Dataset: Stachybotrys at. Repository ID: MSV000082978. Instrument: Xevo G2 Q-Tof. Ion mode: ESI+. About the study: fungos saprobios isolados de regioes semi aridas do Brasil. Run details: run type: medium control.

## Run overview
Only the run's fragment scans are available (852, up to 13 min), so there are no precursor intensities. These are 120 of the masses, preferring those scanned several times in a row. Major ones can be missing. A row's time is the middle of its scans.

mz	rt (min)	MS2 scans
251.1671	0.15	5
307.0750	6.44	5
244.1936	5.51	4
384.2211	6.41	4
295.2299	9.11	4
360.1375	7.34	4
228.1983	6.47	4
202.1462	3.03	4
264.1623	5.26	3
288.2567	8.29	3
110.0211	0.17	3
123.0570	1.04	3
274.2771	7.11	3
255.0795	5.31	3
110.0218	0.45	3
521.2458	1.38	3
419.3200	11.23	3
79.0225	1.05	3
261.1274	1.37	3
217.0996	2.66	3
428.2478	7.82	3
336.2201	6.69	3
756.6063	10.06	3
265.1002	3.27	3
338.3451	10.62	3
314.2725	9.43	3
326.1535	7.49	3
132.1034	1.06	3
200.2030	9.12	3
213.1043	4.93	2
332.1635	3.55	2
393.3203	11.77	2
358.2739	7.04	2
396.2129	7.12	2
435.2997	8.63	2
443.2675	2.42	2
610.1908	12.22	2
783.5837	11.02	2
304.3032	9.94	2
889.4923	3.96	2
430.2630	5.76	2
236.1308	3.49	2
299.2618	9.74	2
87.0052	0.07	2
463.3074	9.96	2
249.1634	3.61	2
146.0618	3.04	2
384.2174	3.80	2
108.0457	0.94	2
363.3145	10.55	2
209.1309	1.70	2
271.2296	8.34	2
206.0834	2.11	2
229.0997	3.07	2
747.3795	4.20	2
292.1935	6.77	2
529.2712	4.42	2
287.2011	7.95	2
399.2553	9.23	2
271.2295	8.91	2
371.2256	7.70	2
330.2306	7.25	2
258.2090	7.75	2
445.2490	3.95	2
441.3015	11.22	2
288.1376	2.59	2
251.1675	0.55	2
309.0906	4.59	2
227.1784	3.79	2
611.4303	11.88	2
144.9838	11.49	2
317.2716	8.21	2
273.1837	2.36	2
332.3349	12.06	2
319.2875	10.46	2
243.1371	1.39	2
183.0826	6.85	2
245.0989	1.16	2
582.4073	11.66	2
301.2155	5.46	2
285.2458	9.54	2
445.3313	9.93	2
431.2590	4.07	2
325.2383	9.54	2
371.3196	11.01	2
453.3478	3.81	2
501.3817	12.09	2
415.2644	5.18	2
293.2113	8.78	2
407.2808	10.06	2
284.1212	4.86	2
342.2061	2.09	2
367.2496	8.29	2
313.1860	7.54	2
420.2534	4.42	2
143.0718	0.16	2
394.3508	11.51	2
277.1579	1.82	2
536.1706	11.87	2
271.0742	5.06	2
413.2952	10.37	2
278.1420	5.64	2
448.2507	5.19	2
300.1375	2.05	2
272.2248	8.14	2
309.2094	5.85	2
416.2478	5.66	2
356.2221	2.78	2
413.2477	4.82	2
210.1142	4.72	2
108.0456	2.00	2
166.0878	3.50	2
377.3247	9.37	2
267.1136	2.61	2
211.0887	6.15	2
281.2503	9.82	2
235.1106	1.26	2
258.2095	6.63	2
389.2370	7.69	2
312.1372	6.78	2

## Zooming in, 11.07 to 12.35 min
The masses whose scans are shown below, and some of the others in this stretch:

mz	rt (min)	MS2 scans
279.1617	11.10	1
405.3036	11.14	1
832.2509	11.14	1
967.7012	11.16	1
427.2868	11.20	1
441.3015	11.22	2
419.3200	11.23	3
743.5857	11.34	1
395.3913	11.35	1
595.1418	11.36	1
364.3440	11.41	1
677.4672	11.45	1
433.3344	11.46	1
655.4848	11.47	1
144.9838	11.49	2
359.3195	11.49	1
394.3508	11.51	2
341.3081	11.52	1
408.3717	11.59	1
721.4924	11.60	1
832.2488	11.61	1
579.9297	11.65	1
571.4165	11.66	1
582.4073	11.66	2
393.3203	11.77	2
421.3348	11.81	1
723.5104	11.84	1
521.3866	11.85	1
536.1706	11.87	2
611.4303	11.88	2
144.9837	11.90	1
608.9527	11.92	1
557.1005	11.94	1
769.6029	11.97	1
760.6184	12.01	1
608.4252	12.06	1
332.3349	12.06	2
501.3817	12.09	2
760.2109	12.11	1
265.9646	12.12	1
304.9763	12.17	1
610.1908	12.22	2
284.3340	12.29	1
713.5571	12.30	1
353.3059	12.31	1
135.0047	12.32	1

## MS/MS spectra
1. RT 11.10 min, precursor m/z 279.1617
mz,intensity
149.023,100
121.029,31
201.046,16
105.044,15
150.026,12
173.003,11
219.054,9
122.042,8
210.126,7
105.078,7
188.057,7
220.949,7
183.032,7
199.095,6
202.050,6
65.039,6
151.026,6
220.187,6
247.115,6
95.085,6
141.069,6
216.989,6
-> Ion C16H23O4+, likely [M+H]+ of C16H22O4; structure open. Confidence 0.90. Class: Benzene and substituted derivatives.
Peaks: 199.095 C10H15O4+ (loss of C6H8) | 149.023 C8H5O3+ (loss of C8H18O) | 141.069 C11H9+ | 121.029 C7H5O2+ (loss of C9H18O2) | 95.085 C7H11+ (loss of C9H12O4) | 65.039 C5H5+

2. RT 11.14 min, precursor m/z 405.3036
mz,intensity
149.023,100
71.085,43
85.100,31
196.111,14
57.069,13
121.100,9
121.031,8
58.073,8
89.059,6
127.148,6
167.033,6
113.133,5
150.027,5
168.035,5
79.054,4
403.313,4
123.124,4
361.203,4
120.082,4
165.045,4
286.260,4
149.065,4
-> Ion C25H41O4+, likely [M+H]+ of C25H40O4; structure open. Confidence 0.81.
Peaks: 167.033 C8H7O4+ | 149.023 C8H5O3+ | 127.148 C9H19+ | 121.100 C9H13+ | 113.133 C8H17+ | 85.100 C6H13+ | 79.054 C6H7+ | 71.085 C5H11+ | 57.069 C4H9+
Candidates for C25H40O4 [M+H]+, with the chance of each: CCCCCCCCCCCOC(=O)c1ccccc1C(=O)OC(CC)C(C)C (0.11) | CC(C)CCCCCCOC(=O)c1ccccc1C(=O)OCCCCCC(C)C (0.05) | 1-O-decyl 2-O-heptan-3-yl benzene-1,2-dicarboxylate, CCCCCCCCCCOC(=O)c1ccccc1C(=O)OC(CC)CCCC (0.04) | 1-O-nonyl 2-O-octan-3-yl benzene-1,2-dicarboxylate, CCCCCCCCCOC(=O)c1ccccc1C(=O)OC(CC)CCCCC (0.04) | 2-(14-methylhexadecoxycarbonyl)benzoic acid, CCC(C)CCCCCCCCCCCCCOC(=O)c1ccccc1C(=O)O (0.04) | not listed (0.72)

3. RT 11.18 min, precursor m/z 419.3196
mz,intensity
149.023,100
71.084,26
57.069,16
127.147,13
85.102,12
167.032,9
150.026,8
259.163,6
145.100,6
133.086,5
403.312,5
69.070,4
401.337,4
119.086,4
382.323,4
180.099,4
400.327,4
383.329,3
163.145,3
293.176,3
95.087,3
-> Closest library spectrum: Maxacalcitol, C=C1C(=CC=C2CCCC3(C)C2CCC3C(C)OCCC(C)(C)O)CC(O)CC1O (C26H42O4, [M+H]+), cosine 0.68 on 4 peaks; too weak to name it. Ranked ion formulas (unconfirmed): C26H43O4+ 0.76. Under C26H43O4+: assigned ions: 149.023 C8H5O3+, 145.100 C11H13+, 127.147 C9H19+, 85.102 C6H13+, 71.084 C5H11+, 69.070 C5H9+.

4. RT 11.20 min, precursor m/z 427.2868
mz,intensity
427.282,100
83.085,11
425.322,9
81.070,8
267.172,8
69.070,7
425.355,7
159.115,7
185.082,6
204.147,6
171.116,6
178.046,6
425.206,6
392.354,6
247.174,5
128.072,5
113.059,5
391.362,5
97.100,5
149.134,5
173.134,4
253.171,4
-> Appears at about the same time as scan 2, and together they fit one molecule, C25H40O4, as [M+H]+ there and [M+Na]+ here. So this ion is probably C25H40NaO4+.

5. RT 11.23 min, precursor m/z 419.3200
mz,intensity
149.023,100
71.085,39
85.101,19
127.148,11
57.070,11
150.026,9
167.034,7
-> Level 3: related to the [M+H]+ ion of a known compound, CC(CC(=O)OCC=CCO)C1CCC2C3CCC4CC(O)CCC4(C)C3CCC12C, with -CH2 (-14.0157 Da). 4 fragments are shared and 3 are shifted. Likely C26H42O4, observed as [M+H]+. Likely change: one CH2 fewer (demethylated form or lower homolog).
Peaks: 167.034 C8H7O4+ | 149.023 C8H5O3+ | 127.148 C9H19+ | 85.101 C6H13+ | 71.085 C5H11+ | 57.070 C4H9+

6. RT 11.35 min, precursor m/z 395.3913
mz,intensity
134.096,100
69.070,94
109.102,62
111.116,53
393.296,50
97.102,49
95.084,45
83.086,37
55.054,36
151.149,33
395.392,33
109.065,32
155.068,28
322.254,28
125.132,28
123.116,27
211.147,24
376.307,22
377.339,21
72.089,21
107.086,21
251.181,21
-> Ion formula probably C26H51O2+.

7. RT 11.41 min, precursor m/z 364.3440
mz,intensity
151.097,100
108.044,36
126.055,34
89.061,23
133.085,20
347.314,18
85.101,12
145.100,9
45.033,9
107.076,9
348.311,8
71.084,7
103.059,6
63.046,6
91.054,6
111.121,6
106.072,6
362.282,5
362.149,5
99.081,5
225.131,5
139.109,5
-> Ion formula probably C20H46NO4+. Confidence 0.70.
Peaks: 348.311 C19H42NO4+ (loss of CH4) | 347.314 C20H43O4+ (loss of NH3) | 151.097 C6H15O4+ | 99.081 C6H11O+ | 91.054 C7H7+ | 85.101 C6H13+ | 71.084 C5H11+ | 45.033 C2H5O+
Candidates for C20H42O4 [M+NH4]+, with the chance of each: 2-[2-(2-tetradecoxyethoxy)ethoxy]ethanol, CCCCCCCCCCCCCCOCCOCCOCCO (0.43) | not listed (0.57)

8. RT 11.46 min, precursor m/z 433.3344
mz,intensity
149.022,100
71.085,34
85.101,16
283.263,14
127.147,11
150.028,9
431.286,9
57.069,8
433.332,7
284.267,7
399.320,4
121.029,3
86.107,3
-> Ion C27H45O4+, likely [M+H]+ of C27H44O4; structure open. Confidence 0.84.
Peaks: 433.332 C27H45O4+ (precursor) | 283.263 C18H35O2+ (loss of C9H10O2) | 149.022 C8H5O3+ | 127.147 C9H19+ | 85.101 C6H13+ | 71.085 C5H11+ | 57.069 C4H9+

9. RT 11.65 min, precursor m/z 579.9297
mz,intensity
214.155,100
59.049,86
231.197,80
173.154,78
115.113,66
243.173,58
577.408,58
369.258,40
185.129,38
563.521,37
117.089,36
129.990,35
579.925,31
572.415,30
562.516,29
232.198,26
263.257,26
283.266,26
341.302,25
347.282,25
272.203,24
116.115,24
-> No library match. No formula scored well. Fragments with one fitting formula: 173.154 C10H21O2+, 59.049 C3H7O+.

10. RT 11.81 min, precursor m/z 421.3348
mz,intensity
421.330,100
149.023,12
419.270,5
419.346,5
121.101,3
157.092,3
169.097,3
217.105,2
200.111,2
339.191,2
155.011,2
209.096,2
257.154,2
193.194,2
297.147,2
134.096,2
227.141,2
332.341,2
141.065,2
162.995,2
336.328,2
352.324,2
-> Ion formula probably C26H45O4+.

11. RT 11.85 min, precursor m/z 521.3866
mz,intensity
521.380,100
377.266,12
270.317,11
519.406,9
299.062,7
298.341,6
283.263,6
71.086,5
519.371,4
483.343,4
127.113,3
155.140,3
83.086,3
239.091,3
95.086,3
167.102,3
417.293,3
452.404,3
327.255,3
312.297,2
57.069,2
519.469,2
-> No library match. No formula scored well. Fragments with one fitting formula: 95.086 C7H11+, 83.086 C6H11+, 71.086 C5H11+, 57.069 C4H9+.

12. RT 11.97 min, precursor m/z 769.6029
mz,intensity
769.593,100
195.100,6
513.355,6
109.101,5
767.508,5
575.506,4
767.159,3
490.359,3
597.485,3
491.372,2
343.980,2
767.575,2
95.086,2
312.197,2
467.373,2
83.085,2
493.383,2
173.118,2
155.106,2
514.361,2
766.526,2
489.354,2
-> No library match. No formula scored well. Fragments with one fitting formula: 109.101 C8H13+, 95.086 C7H11+, 83.085 C6H11+.

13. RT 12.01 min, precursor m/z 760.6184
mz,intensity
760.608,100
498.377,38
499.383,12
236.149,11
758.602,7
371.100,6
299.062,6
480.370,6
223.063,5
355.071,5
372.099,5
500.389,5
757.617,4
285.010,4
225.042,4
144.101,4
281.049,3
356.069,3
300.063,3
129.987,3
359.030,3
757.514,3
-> DGTS or DGTA betaine lipid; DGTS 36:4; C46H81NO7; [M+H]+. Only the total of carbons and double bonds is known.
Peaks: 760.608 C46H82NO7+ (precursor) | 498.377 C28H52NO6+ | 480.370 C28H50NO5+ | 236.149 C10H22NO5+ | 225.042 C13H7NO3+• | 223.063 C14H9NO2+• | 144.101 C7H14NO2+

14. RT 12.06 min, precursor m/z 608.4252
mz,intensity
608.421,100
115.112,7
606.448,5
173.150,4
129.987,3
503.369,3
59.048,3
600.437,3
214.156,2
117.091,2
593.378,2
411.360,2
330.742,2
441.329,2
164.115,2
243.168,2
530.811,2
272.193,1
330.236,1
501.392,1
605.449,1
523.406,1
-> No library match. No formula scored well. Fragments with one fitting formula: 117.091 C6H13O2+, 59.048 C3H7O+.

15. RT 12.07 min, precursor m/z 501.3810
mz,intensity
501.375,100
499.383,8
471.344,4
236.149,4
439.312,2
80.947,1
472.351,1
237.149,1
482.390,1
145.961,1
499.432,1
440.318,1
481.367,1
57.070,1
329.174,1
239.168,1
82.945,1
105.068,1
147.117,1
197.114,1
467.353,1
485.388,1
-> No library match. No formula scored well. Fragments with one fitting formula: 147.117 C11H15+, 57.070 C4H9+.

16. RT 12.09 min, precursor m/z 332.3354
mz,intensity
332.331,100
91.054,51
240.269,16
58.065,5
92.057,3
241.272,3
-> [M]+ of C23H42N: Benzyl-dimethyl-tetradecylammonium, CCCCCCCCCCCCCC[N+](C)(C)Cc1ccccc1, or an isomer much like it. Confidence 0.97. Class: Benzene and substituted derivatives.
Peaks: 332.331 C23H42N+ (precursor) | 240.269 C16H34N+ (loss of C7H8) | 91.054 C7H7+ | 58.065 C3H8N+

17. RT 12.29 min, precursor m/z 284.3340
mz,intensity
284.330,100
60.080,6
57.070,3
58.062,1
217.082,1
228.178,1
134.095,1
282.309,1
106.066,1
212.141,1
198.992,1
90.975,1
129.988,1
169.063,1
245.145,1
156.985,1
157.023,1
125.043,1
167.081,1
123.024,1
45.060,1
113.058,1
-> The ion is C19H42N+.

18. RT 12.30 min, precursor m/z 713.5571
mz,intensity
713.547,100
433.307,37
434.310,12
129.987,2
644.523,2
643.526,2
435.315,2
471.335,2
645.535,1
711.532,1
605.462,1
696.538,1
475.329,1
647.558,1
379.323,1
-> Ion formula probably C46H74NaO4+. Confidence 0.63. Class: Steroids and steroid derivatives.

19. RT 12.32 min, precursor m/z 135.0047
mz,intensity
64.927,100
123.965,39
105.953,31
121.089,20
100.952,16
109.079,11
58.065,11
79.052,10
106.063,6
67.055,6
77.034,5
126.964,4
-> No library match. No formula scored well.

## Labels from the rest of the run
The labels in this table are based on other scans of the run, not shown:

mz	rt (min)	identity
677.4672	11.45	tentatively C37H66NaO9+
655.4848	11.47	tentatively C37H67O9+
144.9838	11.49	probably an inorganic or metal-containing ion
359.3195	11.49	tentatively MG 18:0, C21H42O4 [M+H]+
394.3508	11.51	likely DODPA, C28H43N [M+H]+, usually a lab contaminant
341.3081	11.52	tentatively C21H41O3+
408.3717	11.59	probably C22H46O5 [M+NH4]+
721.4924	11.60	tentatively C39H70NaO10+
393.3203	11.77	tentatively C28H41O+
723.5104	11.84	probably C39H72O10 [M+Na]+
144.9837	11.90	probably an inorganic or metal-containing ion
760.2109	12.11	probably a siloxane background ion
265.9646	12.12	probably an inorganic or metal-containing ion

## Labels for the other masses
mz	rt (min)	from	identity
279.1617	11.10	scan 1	probably C16H22O4 [M+H]+
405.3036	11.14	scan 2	probably C25H40O4 [M+H]+
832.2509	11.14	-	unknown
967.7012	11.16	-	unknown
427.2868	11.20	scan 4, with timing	probably [M+Na]+ of the molecule that gives 405.3036 (C25H40O4)
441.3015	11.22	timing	probably [M+Na]+ of the molecule that gives 419.3200 (C26H42O4)
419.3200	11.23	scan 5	probably C26H42O4 [M+H]+
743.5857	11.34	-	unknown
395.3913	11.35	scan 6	tentatively C26H51O2+
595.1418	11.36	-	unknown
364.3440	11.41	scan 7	tentatively C20H46NO4+
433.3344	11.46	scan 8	probably C27H44O4 [M+H]+
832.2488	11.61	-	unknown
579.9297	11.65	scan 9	unknown
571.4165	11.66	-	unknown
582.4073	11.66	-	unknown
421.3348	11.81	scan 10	tentatively C26H45O4+
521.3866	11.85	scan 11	unknown
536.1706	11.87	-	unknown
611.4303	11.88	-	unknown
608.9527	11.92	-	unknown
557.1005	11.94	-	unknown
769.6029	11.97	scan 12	unknown
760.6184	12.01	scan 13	DGTS 36:4, C46H81NO7 [M+H]+
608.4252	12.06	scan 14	unknown
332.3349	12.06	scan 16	Benzyl-dimethyl-tetradecylammonium or an isomer, C23H42N [M]+, usually a lab contaminant
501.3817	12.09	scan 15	unknown
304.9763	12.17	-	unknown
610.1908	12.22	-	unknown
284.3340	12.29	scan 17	probably C19H42N+
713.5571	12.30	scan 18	tentatively C46H74NaO4+
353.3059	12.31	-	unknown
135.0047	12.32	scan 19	unknown

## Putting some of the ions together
- At 11.14 min, 2 masses probably come from one molecule, C25H40O4: 405.3036 [M+H]+ and 427.2868 [M+Na]+.
- At 11.23 min, 2 masses probably come from one molecule, C26H42O4: 419.3200 [M+H]+ and 441.3015 [M+Na]+.